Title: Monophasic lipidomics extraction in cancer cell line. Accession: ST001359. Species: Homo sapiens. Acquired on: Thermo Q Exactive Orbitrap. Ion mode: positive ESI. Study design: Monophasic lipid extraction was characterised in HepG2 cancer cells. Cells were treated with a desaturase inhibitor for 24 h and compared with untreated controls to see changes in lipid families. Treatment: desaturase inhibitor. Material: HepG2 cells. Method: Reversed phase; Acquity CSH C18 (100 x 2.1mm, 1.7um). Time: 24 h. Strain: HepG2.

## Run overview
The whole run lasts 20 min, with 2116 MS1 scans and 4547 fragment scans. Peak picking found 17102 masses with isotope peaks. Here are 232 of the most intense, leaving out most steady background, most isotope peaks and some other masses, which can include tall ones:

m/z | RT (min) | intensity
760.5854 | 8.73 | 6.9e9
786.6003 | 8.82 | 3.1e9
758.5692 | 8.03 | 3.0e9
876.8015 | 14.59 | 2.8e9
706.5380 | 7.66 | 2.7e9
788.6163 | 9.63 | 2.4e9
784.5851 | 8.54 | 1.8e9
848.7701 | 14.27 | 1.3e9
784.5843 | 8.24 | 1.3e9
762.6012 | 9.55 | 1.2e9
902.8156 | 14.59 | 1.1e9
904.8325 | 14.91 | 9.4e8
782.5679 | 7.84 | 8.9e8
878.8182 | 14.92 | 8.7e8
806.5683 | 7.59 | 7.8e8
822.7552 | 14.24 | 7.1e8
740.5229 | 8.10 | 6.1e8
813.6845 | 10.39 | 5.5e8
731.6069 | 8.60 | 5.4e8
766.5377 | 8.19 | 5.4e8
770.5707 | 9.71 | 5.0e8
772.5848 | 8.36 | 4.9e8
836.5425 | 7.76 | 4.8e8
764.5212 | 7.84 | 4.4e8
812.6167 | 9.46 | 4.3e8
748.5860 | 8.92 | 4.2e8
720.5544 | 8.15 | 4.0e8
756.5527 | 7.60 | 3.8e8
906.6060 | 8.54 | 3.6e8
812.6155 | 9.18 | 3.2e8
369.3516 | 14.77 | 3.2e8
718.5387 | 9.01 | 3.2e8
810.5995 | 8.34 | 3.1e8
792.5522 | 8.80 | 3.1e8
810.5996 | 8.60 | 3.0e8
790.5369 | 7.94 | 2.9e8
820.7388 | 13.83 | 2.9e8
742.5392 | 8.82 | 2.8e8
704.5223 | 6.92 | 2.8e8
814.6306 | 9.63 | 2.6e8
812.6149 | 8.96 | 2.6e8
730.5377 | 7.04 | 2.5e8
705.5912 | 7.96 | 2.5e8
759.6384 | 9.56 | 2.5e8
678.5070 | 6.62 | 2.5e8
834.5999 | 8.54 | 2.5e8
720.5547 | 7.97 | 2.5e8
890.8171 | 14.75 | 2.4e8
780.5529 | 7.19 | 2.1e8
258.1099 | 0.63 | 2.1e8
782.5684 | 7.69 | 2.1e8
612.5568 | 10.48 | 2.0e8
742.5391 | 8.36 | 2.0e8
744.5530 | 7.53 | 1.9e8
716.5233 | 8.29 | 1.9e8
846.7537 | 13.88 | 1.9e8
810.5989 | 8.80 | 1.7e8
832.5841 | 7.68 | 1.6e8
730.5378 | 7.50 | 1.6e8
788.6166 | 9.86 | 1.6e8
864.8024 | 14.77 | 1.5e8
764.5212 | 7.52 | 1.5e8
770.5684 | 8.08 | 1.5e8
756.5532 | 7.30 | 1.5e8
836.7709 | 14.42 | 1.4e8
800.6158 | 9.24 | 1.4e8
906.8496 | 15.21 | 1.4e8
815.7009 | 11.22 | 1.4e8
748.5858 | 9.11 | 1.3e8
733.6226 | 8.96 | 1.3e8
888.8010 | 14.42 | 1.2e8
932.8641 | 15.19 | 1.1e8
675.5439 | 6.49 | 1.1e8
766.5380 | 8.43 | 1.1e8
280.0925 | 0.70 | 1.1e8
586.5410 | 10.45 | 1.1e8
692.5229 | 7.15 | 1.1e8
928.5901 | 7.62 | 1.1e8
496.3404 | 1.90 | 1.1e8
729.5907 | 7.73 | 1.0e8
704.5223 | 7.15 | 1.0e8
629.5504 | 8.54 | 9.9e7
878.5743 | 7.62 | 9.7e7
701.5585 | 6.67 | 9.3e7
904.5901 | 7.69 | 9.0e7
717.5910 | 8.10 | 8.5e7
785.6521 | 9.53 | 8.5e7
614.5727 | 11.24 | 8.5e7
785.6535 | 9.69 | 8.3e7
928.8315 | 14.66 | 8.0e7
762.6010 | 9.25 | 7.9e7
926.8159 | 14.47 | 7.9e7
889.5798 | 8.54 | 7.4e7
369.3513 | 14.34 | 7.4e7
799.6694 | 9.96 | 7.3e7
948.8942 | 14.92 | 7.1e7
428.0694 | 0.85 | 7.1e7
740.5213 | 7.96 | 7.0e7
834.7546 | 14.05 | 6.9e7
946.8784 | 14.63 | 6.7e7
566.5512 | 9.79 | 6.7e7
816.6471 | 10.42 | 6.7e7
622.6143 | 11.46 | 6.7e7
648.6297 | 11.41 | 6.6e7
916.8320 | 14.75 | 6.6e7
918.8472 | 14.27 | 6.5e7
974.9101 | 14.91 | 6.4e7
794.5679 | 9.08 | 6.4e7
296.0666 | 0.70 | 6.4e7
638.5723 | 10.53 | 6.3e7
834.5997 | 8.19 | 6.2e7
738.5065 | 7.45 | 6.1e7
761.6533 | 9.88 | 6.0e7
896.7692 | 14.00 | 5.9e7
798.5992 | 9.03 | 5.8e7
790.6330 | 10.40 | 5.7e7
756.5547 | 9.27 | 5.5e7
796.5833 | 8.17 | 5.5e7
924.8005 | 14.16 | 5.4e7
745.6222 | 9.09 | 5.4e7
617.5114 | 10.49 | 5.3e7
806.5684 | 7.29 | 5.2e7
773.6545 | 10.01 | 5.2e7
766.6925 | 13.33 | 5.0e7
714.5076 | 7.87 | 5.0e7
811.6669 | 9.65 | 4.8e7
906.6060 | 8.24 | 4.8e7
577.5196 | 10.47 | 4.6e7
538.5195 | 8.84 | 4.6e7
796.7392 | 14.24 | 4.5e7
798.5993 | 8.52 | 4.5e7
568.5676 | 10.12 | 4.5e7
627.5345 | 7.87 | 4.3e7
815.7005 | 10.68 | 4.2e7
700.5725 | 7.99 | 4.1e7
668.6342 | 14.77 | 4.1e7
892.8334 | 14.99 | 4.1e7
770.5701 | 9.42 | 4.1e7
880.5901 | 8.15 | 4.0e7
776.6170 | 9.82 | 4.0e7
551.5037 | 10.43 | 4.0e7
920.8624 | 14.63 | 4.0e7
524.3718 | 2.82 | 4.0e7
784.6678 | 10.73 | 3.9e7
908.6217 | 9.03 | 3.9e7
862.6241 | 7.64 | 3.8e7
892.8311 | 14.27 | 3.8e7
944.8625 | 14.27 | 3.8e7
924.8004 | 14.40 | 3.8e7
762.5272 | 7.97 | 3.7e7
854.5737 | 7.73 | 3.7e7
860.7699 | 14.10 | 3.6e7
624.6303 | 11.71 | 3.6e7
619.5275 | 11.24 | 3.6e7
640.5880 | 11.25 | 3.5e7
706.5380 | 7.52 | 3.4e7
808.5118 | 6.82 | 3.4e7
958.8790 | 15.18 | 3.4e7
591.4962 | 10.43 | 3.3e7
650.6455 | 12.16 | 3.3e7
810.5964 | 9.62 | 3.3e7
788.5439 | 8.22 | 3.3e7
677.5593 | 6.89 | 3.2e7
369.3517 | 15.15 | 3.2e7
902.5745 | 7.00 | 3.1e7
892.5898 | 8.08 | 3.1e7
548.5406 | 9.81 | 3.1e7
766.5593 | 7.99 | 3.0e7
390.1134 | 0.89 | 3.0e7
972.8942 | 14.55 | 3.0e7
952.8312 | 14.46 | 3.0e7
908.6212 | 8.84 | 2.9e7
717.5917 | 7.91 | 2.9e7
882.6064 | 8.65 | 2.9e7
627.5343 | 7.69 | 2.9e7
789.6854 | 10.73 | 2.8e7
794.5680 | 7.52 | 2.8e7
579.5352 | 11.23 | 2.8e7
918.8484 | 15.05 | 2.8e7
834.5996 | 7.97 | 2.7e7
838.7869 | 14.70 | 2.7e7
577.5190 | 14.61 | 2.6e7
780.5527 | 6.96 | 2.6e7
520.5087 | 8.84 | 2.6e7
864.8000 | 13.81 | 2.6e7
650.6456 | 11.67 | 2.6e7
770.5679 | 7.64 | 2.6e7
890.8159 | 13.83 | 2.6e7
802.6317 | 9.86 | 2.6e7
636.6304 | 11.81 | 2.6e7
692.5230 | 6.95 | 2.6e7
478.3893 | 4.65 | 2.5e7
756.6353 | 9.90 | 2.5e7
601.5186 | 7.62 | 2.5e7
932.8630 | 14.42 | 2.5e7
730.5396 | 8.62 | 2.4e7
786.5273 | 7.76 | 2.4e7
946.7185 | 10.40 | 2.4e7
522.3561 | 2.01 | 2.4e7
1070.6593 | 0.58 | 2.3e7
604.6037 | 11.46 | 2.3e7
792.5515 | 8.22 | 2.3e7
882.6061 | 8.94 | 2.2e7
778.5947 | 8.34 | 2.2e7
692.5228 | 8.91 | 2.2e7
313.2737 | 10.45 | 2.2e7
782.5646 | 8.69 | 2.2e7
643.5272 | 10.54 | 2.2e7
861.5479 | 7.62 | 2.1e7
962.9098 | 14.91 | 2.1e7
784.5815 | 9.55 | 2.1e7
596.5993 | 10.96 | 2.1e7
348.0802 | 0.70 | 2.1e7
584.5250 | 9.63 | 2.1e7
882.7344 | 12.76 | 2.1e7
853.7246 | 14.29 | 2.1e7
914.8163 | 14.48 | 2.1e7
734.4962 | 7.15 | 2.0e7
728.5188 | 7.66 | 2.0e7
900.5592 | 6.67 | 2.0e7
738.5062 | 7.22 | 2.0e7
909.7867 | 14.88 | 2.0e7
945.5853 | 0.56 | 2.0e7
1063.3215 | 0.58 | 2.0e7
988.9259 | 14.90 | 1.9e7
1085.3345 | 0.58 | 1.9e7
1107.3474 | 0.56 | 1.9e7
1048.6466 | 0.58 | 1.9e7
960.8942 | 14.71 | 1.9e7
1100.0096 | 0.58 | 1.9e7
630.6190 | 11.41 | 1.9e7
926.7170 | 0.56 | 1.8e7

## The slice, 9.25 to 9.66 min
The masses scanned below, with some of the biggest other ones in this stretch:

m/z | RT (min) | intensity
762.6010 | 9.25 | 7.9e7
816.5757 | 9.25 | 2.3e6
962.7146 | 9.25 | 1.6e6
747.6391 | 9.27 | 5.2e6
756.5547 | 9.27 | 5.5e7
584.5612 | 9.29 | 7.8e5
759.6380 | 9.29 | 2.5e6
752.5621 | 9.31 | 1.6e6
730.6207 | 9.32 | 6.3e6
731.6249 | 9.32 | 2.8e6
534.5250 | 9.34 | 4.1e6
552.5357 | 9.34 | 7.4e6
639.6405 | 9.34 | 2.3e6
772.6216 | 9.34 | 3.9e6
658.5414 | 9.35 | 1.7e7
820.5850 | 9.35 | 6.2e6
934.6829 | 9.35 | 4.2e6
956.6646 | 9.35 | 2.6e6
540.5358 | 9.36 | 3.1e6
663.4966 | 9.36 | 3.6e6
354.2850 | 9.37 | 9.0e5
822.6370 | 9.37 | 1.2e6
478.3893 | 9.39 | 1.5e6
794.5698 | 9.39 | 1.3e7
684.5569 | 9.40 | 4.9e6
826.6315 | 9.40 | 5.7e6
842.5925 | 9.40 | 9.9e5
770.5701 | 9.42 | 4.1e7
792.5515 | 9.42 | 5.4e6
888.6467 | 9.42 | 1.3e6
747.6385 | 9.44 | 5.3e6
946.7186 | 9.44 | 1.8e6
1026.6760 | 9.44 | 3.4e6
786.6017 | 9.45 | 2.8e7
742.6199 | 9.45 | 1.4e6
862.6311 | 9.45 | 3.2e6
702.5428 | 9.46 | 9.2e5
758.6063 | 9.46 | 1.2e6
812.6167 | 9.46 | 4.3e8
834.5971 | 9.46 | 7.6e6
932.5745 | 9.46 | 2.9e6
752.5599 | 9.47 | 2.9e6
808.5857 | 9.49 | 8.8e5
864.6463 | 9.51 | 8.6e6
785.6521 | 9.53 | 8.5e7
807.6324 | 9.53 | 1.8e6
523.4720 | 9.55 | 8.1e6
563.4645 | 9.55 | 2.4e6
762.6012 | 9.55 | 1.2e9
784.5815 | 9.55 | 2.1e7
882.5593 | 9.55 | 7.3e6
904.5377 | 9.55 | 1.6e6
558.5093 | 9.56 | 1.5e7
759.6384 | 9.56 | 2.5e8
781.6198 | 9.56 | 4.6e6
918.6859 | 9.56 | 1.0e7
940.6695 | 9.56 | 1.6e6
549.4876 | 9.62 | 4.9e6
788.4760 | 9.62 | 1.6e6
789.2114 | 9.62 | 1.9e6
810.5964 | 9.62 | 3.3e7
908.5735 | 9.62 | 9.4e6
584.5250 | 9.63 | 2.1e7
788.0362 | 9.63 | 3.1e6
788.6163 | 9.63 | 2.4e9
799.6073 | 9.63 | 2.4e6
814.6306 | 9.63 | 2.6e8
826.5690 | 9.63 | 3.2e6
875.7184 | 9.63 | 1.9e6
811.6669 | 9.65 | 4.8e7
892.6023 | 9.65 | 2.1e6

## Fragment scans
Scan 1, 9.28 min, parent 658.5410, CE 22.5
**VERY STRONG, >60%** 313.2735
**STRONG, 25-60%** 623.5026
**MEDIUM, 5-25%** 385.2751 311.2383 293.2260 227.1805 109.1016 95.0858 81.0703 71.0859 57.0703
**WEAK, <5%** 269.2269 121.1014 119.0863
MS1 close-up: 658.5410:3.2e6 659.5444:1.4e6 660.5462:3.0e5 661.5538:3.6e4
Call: Level 3: DG 16:0_22:6 | C41H68O5 | [M+NH4]+.
Peak assignments: 57.0703: C4H9+; 71.0859: C5H11+; 81.0703: C6H9+; 95.0858: C7H11+; 109.1016: C8H13+; 119.0863: C9H11+; 121.1014: C9H13+; 227.1805: C17H23+; 269.2269: C20H29+; 293.2260: C22H29+; 311.2383: C22H31O+; 313.2735: C19H37O3+; 385.2751: C25H37O3+; 623.5026: C41H67O4+ (loss of H2O + NH3)

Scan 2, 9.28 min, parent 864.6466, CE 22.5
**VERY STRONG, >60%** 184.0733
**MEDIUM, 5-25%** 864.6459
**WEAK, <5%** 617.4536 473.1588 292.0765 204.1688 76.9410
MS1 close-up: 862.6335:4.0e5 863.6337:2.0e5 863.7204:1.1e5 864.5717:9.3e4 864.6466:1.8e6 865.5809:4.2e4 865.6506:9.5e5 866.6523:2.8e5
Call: PC 42:5, C50H90NO8P, [M+H]+; phosphatidylcholine by its class-specific fragments.
Peak assignments: 184.0733: C5H15NO4P+; 864.6459: C50H91NO8P+ precursor

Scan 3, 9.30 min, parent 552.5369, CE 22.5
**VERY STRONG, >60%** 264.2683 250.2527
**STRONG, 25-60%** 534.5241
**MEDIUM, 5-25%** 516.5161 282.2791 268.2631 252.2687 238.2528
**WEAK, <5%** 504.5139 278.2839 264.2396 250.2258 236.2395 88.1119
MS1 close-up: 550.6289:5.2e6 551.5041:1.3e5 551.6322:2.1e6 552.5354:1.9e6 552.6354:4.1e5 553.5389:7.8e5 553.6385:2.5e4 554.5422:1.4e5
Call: Fragments are those of a ceramide. Mass fits Cer 35:1;O2, C35H69NO3, as [M+H]+.
Peak assignments: 238.2528: C16H32N+; 250.2527: C17H32N+; 252.2687: C17H34N+; 264.2683: C18H34N+; 268.2631: C17H34NO+; 278.2839: C19H36N+; 282.2791: C18H36NO+; 516.5161: C35H66NO+ (loss of 2 H2O); 534.5241: C35H68NO2+ (loss of H2O)

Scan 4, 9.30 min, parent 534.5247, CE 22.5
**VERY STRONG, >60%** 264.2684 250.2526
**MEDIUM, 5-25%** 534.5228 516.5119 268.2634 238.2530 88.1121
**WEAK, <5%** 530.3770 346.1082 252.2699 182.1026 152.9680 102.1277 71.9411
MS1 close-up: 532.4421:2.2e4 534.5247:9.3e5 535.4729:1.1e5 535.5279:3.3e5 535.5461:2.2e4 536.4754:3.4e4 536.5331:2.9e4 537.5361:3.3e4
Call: Elutes with scan 3, and the two masses fit one molecule, C35H69NO3, as [M+H]+ there and [M+H-H2O]+ here. So this ion is probably C35H68NO2+.
Peak assignments: 88.1121: C5H14N+; 238.2530: C16H32N+; 250.2526: C17H32N+; 252.2699: C17H34N+; 264.2684: C18H34N+; 268.2634: C17H34NO+; 516.5119: C35H66NO+ (loss of H2O); 534.5228: C35H68NO2+ precursor

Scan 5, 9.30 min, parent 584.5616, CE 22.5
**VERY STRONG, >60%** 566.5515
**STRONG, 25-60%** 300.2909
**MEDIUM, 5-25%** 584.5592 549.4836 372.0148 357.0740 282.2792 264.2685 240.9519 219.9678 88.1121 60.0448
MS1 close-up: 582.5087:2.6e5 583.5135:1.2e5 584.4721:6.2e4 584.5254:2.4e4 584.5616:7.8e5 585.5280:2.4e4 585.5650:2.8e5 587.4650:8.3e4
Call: Likely formula C36H73NO4 ([M+H]+, ion C36H74NO4+). (p = 0.93). Likely class: Sphingolipids.
Peak assignments: 60.0448: C2H6NO+; 88.1121: C5H14N+; 264.2685: C18H34N+; 282.2792: C18H36NO+; 300.2909: C18H38NO2+; 566.5515: C36H72NO3+ (loss of H2O); 584.5592: C36H74NO4+ precursor

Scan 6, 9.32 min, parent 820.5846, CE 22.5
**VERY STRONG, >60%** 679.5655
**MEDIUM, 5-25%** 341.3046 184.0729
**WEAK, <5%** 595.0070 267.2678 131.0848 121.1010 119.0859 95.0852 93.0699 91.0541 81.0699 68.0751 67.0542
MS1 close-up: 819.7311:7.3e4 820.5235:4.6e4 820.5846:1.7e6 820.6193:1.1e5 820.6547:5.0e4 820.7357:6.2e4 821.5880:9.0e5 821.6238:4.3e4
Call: Ion formula C47H83NO8P+; adduct and structure open. (p = 0.98).
Peak assignments: 81.0699: C6H9+; 184.0729: C5H15NO4P+; 341.3046: C21H41O3+; 679.5655: C45H75O4+ (loss of C2H8NO4P)

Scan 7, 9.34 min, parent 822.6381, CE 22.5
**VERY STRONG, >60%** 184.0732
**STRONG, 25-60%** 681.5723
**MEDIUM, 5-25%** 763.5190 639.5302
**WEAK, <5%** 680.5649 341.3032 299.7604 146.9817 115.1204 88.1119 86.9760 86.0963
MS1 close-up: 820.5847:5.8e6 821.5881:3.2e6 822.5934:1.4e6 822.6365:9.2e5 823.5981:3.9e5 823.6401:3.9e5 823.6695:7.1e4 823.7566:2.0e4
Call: [M+H]+ of PC O-40:5, C48H88NO7P. (p = 0.96).
Peak assignments: 184.0732: C5H15NO4P+; 639.5302: C35H76O7P+ (loss of C13H13N)

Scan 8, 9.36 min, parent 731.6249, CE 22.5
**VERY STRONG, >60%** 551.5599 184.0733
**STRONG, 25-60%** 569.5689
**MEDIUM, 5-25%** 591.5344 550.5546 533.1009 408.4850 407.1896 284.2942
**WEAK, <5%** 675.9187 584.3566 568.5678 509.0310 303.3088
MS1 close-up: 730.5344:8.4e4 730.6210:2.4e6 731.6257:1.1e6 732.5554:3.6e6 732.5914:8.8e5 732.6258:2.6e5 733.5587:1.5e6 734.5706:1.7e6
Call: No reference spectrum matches. No confident formula. Precursor loses C6H10O5 to 569.5689, C6H12O6 to 551.5599.

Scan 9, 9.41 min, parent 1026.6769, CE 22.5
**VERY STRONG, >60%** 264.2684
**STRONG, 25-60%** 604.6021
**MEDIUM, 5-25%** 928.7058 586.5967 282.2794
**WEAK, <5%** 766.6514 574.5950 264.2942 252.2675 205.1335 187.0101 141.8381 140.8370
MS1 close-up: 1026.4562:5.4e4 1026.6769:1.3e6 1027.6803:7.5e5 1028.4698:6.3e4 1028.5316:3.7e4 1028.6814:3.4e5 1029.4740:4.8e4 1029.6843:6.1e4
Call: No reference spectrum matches. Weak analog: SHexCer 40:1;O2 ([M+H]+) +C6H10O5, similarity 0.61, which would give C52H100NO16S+. No confident formula.

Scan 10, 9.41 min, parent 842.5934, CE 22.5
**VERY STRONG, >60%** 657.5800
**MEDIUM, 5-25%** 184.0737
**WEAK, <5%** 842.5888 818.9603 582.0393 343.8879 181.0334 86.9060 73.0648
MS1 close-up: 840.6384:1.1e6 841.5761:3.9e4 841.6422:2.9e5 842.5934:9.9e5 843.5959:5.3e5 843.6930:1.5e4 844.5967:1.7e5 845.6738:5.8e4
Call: phosphatidylserine; PS 40:3; C46H84NO10P; [M+H]+.
Peak assignments: 657.5800: C43H77O4+ (loss of C3H8NO6P); 842.5888: C46H85NO10P+ precursor

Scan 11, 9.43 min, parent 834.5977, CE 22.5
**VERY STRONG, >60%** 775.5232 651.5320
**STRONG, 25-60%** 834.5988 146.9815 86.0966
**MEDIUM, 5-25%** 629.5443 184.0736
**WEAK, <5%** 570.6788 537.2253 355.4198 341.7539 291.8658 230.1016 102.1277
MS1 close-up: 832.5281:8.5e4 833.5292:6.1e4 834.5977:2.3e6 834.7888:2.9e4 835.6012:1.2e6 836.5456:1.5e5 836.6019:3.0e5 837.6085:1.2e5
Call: Probably PC 38:3, C46H86NO8P, as [M+Na]+. This ion alone may not settle the call. (p = 0.83).
Peak assignments: 86.0966: C5H12N+; 146.9815: C2H5NaO4P+; 775.5232: C43H77NaO8P+ (loss of C3H9N); 834.5988: C46H86NNaO8P+ precursor

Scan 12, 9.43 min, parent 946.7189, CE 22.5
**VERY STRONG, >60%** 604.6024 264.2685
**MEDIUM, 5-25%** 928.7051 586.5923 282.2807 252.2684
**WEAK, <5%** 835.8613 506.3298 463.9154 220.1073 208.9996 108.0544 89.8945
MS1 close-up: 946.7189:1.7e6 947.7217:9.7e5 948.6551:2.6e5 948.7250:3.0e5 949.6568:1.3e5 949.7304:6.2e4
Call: Likely formula C52H99NO13 ([M+H]+, ion C52H100NO13+). (p = 0.99). Likely class: Sphingolipids.
Peak assignments: 252.2684: C17H34N+; 264.2685: C18H34N+; 282.2807: C18H36NO+; 586.5923: C40H76NO+; 604.6024: C40H78NO2+; 928.7051: C52H98NO12+ (loss of H2O)

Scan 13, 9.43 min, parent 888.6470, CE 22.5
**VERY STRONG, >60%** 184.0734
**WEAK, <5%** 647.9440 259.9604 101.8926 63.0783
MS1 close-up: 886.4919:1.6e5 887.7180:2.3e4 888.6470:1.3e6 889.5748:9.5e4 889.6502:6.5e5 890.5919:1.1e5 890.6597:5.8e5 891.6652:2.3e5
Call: phosphatidylcholine; PC 44:7; C52H90NO8P; [M+H]+.
Peak assignments: 184.0734: C5H15NO4P+

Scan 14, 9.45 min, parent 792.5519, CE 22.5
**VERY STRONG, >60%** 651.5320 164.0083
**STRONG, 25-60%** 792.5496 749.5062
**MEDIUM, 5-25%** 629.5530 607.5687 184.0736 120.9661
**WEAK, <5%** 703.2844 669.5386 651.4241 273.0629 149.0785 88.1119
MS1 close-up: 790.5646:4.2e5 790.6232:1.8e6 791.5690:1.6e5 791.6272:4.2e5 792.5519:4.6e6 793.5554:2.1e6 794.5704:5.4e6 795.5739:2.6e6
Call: Ion formula C43H80NNaO8P+; adduct and structure open. (p = 0.96). Likely class: Glycerophospholipids.
Peak assignments: 164.0083: C2H8NNaO4P+; 629.5530: C41H73O4+ (loss of C2H7NNaO4P); 651.5320: C41H72NaO4+ (loss of C2H8NO4P); 749.5062: C41H75NaO8P+ (loss of C2H5N); 792.5496: C43H80NNaO8P+ precursor

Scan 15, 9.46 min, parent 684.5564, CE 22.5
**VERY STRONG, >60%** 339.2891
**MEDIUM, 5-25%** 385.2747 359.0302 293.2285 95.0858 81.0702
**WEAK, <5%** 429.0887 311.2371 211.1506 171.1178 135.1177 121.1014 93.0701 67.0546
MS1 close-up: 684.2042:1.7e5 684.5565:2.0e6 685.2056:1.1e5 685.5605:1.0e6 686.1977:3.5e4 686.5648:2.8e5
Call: Likely formula C43H70O5 ([M+NH4]+, ion C43H74NO5+). (p = 0.97).
Peak assignments: 81.0702: C6H9+; 95.0858: C7H11+; 121.1014: C9H13+; 135.1177: C10H15+; 311.2371: C22H31O+; 339.2891: C21H39O3+; 385.2747: C25H37O3+

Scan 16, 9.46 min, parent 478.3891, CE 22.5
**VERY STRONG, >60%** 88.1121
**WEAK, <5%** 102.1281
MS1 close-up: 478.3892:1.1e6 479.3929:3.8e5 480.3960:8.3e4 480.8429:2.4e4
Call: Ion formula C29H52NO4+; adduct and structure open. (p = 0.97).
Peak assignments: 88.1121: C5H14N+

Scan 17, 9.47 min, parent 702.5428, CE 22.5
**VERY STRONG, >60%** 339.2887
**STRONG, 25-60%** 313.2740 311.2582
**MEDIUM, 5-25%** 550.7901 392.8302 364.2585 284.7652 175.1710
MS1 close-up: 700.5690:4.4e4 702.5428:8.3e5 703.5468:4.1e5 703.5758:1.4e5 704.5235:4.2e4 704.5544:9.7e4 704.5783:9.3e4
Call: Ion formula C39H77NO7P+; adduct and structure open. (p = 1.00).
Peak assignments: 311.2582: C19H35O3+; 313.2740: C19H37O3+; 339.2887: C21H39O3+; 364.2585: C22H36O4+•

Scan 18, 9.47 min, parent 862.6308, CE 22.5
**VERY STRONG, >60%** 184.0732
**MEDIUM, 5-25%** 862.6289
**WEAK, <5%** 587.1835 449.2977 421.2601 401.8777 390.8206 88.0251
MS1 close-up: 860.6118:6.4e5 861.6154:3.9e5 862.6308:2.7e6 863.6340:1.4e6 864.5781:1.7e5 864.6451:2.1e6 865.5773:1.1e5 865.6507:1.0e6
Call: phosphatidylcholine; PC 42:6; C50H88NO8P; [M+H]+. Sum composition; the individual chains are not resolved.
Peak assignments: 184.0732: C5H15NO4P+; 862.6289: C50H89NO8P+ precursor

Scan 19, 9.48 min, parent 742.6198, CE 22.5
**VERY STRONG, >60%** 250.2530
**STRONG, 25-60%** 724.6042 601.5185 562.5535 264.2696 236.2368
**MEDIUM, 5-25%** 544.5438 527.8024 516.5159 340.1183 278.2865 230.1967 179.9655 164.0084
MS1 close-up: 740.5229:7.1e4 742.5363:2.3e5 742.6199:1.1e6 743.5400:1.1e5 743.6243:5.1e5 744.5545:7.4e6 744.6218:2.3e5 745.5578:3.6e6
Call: [M+H]+ of HexCer 37:1;O2, C43H83NO8 (rule-based lipid annotation).
Peak assignments: 236.2368: C16H30N+; 250.2530: C17H32N+; 264.2696: C18H34N+; 516.5159: C35H66NO+; 544.5438: C37H70NO+ (loss of C6H14O7); 562.5535: C37H72NO2+ (loss of C6H12O6); 724.6042: C43H82NO7+ (loss of H2O)

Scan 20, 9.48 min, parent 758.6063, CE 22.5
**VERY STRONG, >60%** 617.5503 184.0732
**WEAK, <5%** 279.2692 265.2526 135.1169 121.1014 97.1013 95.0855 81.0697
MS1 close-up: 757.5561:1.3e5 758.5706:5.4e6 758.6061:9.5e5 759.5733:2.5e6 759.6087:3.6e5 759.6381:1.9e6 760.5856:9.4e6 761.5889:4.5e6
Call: Likely formula C43H84NO7P ([M+H]+, ion C43H85NO7P+). (p = 0.84) Likely class: Glycerophospholipids. The spectrum may be mixed.
Peak assignments: 184.0732: C5H15NO4P+; 617.5503: C40H73O4+

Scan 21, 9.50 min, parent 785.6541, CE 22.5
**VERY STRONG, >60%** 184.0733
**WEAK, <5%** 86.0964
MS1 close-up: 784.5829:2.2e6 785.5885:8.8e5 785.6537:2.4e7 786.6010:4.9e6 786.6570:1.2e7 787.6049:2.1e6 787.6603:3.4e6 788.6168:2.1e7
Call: Probably SM 40:2;O2, C45H89N2O6P, as [M+H]+. (p = 0.89).
Peak assignments: 184.0733: C5H15NO4P+

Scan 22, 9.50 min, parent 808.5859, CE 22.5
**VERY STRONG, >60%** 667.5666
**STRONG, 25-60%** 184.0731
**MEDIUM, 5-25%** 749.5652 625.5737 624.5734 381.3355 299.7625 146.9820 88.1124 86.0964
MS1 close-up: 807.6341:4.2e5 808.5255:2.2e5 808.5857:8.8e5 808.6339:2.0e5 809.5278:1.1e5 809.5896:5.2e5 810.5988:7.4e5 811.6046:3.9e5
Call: Ion formula C44H84NNaO8P+; adduct and structure open. This ion alone may not settle the call. (p = 0.91).
Peak assignments: 86.0964: C5H12N+; 88.1124: C5H14N+; 146.9820: C2H5NaO4P+; 625.5737: C39H77O5+ (loss of C5H7NNaO3P)

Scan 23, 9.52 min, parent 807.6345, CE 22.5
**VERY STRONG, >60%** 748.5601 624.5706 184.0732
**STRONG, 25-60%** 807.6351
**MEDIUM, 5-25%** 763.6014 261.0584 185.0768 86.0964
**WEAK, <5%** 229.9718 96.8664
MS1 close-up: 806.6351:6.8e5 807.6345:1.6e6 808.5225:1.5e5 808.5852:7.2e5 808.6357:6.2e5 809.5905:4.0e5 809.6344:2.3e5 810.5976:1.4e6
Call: Elutes with scan 21, and together they fit one molecule, C45H89N2O6P, as [M+H]+ there and [M+Na]+ here. That would make the ion C45H89N2NaO6P+.
Peak assignments: 86.0964: C5H12N+; 748.5601: C42H80NNaO6P+ (loss of C3H9N); 763.6014: C44H85NaO6P+ (loss of CH4N2); 807.6351: C45H89N2NaO6P+ precursor

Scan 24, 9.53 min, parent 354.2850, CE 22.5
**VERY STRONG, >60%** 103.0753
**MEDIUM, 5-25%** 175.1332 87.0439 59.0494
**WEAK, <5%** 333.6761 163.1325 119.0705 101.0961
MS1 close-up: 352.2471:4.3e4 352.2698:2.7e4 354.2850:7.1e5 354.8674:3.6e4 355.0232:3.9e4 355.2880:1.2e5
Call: Likely formula C17H36O6 ([M+NH4]+, ion C17H40NO6+). (p = 0.94). Likely class: Organooxygen compounds.
Ranked candidates for C17H36O6 [M+NH4]+: CCCCOCCOCCOCOCCOCCOCCCC, p=0.24; none of these, p=0.76
Peak assignments: 59.0494: C3H7O+; 87.0439: C4H7O2+; 103.0753: C5H11O2+; 119.0705: C5H11O3+; 163.1325: C8H19O3+ (loss of C9H21NO3); 175.1332: C9H19O3+

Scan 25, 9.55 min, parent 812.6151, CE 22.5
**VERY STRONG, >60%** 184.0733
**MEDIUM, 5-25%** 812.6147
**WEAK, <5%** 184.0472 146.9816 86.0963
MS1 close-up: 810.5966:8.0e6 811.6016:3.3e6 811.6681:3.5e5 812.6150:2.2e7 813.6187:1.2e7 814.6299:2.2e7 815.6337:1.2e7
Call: Comes out with scan 11, and together they fit one molecule, C46H86NO8P, as [M+Na]+ there and [M+H]+ here. The ion is then C46H87NO8P+.
Peak assignments: 184.0733: C5H15NO4P+; 812.6147: C46H87NO8P+ precursor

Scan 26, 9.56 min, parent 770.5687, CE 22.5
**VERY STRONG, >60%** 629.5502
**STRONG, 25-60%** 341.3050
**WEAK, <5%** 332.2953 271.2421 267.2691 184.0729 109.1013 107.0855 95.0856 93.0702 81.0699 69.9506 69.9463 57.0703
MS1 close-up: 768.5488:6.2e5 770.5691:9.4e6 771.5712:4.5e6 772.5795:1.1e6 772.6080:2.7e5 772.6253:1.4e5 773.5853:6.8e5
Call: PE 38:3, C43H80NO8P, [M+H]+; phosphatidylethanolamine by its class-specific fragments. Only the total of carbons and double bonds is known.
Peak assignments: 95.0856: C7H11+; 341.3050: C21H41O3+; 629.5502: C41H73O4+ (loss of C2H8NO4P)

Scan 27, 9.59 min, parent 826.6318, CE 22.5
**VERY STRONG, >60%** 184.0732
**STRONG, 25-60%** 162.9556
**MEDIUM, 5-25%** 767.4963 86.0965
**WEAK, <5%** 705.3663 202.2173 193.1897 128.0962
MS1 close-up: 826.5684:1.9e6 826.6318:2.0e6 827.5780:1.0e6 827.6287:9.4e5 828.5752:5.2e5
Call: Ion formula C47H89NO8P+; adduct and structure open. (p = 0.91).
Peak assignments: 86.0965: C5H12N+; 184.0732: C5H15NO4P+

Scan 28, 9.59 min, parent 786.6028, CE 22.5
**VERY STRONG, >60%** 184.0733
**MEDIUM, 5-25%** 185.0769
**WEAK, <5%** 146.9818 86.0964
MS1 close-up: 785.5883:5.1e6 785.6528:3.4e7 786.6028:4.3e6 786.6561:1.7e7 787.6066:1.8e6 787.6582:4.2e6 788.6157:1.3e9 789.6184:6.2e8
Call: Ion formula C44H85NO8P+; adduct and structure open. (p = 1.00). Likely class: Glycerophospholipids.
Peak assignments: 184.0733: C5H15NO4P+

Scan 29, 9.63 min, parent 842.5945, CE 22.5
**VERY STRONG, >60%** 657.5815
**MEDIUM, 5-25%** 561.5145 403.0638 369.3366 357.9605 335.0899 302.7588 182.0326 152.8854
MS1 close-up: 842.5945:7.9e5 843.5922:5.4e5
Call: PS 40:3, C46H84NO10P, [M+H]+; phosphatidylserine by its class-specific fragments.
Peak assignments: 369.3366: C23H45O3+; 657.5815: C43H77O4+ (loss of C3H8NO6P)

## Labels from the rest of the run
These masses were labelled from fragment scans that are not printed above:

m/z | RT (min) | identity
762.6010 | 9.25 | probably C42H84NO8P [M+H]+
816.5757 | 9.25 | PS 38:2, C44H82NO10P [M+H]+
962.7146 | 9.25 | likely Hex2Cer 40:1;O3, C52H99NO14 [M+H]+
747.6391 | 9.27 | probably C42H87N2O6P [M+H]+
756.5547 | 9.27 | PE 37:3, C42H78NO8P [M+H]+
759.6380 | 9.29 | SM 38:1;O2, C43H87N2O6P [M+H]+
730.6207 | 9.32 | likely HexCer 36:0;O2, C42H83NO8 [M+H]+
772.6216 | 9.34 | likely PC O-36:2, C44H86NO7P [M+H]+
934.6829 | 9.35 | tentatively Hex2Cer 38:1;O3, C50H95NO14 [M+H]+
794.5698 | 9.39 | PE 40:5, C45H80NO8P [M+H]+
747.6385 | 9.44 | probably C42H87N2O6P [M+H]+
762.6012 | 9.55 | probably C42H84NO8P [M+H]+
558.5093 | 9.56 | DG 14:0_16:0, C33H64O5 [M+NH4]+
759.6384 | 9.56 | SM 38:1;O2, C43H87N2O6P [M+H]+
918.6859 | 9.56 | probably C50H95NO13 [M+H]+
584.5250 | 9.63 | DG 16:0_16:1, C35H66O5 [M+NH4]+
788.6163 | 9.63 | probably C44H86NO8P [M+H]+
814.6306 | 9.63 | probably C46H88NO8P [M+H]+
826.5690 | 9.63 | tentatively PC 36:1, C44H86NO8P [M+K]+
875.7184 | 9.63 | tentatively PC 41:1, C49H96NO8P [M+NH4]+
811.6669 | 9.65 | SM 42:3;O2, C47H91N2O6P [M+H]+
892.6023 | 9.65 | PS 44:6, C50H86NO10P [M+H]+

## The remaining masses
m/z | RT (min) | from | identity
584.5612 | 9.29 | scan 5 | probably C36H73NO4 [M+H]+
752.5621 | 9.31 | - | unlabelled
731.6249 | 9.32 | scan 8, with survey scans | probably an isotope peak of 730.6207
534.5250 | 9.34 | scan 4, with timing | probably [M+H-H2O]+ of the molecule that gives 552.5357 (Cer 35:1;O2)
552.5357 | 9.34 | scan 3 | Cer 35:1;O2, C35H69NO3 [M+H]+
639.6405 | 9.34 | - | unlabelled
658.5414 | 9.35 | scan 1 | DG 16:0_22:6, C41H68O5 [M+NH4]+
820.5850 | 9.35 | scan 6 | C47H83NO8P+
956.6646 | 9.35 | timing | probably [M+Na]+ of the molecule that gives 934.6829 (tentatively Hex2Cer 38:1;O3)
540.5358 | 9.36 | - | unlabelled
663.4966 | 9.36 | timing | probably [M+Na]+ of the molecule that gives 658.5414 (DG 16:0_22:6)
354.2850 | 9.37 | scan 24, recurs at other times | probably C17H36O6 [M+NH4]+ (perhaps background, or a peak's tail)
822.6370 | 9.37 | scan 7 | PC O-40:5, C48H88NO7P [M+H]+
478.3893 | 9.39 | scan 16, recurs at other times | C29H52NO4+ (perhaps background, or a peak's tail)
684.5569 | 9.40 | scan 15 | probably C43H70O5 [M+NH4]+
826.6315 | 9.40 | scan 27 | C47H89NO8P+
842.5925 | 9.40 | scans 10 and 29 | PS 40:3, C46H84NO10P [M+H]+
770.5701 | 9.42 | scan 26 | PE 38:3, C43H80NO8P [M+H]+
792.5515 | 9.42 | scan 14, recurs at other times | C43H80NNaO8P+ (perhaps background, or a peak's tail)
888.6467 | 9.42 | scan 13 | PC 44:7, C52H90NO8P [M+H]+
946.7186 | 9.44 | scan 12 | probably C52H99NO13 [M+H]+
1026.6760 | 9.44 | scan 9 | unlabelled
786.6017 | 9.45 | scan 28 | C44H85NO8P+
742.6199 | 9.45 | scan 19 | HexCer 37:1;O2, C43H83NO8 [M+H]+
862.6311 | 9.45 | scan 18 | PC 42:6, C50H88NO8P [M+H]+
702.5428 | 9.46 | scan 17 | C39H77NO7P+
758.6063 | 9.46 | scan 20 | probably C43H84NO7P [M+H]+ (the spectrum may be mixed)
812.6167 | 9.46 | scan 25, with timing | probably [M+H]+ of the molecule that gives 834.5971 (likely PC 38:3)
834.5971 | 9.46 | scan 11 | likely PC 38:3, C46H86NO8P [M+Na]+
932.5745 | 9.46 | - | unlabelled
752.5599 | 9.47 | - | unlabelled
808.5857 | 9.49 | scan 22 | probably C44H84NNaO8P+
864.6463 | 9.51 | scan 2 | PC 42:5, C50H90NO8P [M+H]+
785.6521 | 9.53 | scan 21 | likely SM 40:2;O2, C45H89N2O6P [M+H]+
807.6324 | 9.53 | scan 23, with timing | probably [M+Na]+ of the molecule that gives 785.6521 (likely SM 40:2;O2)
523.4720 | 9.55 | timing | probably [M+H-H2O]+ of the molecule that gives 558.5093 (DG 14:0_16:0)
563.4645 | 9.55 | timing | probably [M+Na]+ of the molecule that gives 558.5093 (DG 14:0_16:0)
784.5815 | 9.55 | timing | probably [M+Na]+ of the molecule that gives 762.6012 (C42H84NO8P)
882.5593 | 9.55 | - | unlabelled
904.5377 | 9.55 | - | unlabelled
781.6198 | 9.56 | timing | probably [M+Na]+ of the molecule that gives 759.6384 (SM 38:1;O2)
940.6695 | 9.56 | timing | probably [M+Na]+ of the molecule that gives 918.6859 (C50H95NO13)
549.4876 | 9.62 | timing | probably [M+H-H2O]+ of the molecule that gives 584.5250 (DG 16:0_16:1)
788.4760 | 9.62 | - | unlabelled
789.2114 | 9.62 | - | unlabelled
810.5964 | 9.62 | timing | probably [M+Na]+ of the molecule that gives 826.5690 (tentatively PC 36:1)
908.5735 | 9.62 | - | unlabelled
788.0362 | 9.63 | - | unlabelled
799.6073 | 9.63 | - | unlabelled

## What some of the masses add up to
- At 9.34 min, 2 masses probably come from one molecule, Cer 35:1;O2 (C35H69NO3): 552.5357 [M+H]+ and 534.5250 [M+H-H2O]+.
- At 9.35 min, 2 masses probably come from one molecule, DG 16:0_22:6 (C41H68O5): 658.5414 [M+NH4]+ and 663.4966 [M+Na]+.
- At 9.35 min, 2 masses probably come from one molecule, tentatively Hex2Cer 38:1;O3 (C50H95NO14): 934.6829 [M+H]+ and 956.6646 [M+Na]+.
- At 9.46 min, 2 masses probably come from one molecule, likely PC 38:3 (C46H86NO8P): 834.5971 [M+Na]+ and 812.6167 [M+H]+.
- At 9.53 min, 2 masses probably come from one molecule, likely SM 40:2;O2 (C45H89N2O6P): 785.6521 [M+H]+ and 807.6324 [M+Na]+.
- At 9.55 min, 2 masses probably come from one molecule, C42H84NO8P: 762.6012 [M+H]+ and 784.5815 [M+Na]+.
- At 9.56 min, 2 masses probably come from one molecule, SM 38:1;O2 (C43H87N2O6P): 759.6384 [M+H]+ and 781.6198 [M+Na]+.
- At 9.56 min, 3 masses probably come from one molecule, DG 14:0_16:0 (C33H64O5): 558.5093 [M+NH4]+, 563.4645 [M+Na]+ and 523.4720 [M+H-H2O]+.
- At 9.56 min, 2 masses probably come from one molecule, C50H95NO13: 918.6859 [M+H]+ and 940.6695 [M+Na]+.
- At 9.63 min, 2 masses probably come from one molecule, DG 16:0_16:1 (C35H66O5): 584.5250 [M+NH4]+ and 549.4876 [M+H-H2O]+.
- At 9.63 min, 2 masses probably come from one molecule, tentatively PC 36:1 (C44H86NO8P): 826.5690 [M+K]+ and 810.5964 [M+Na]+.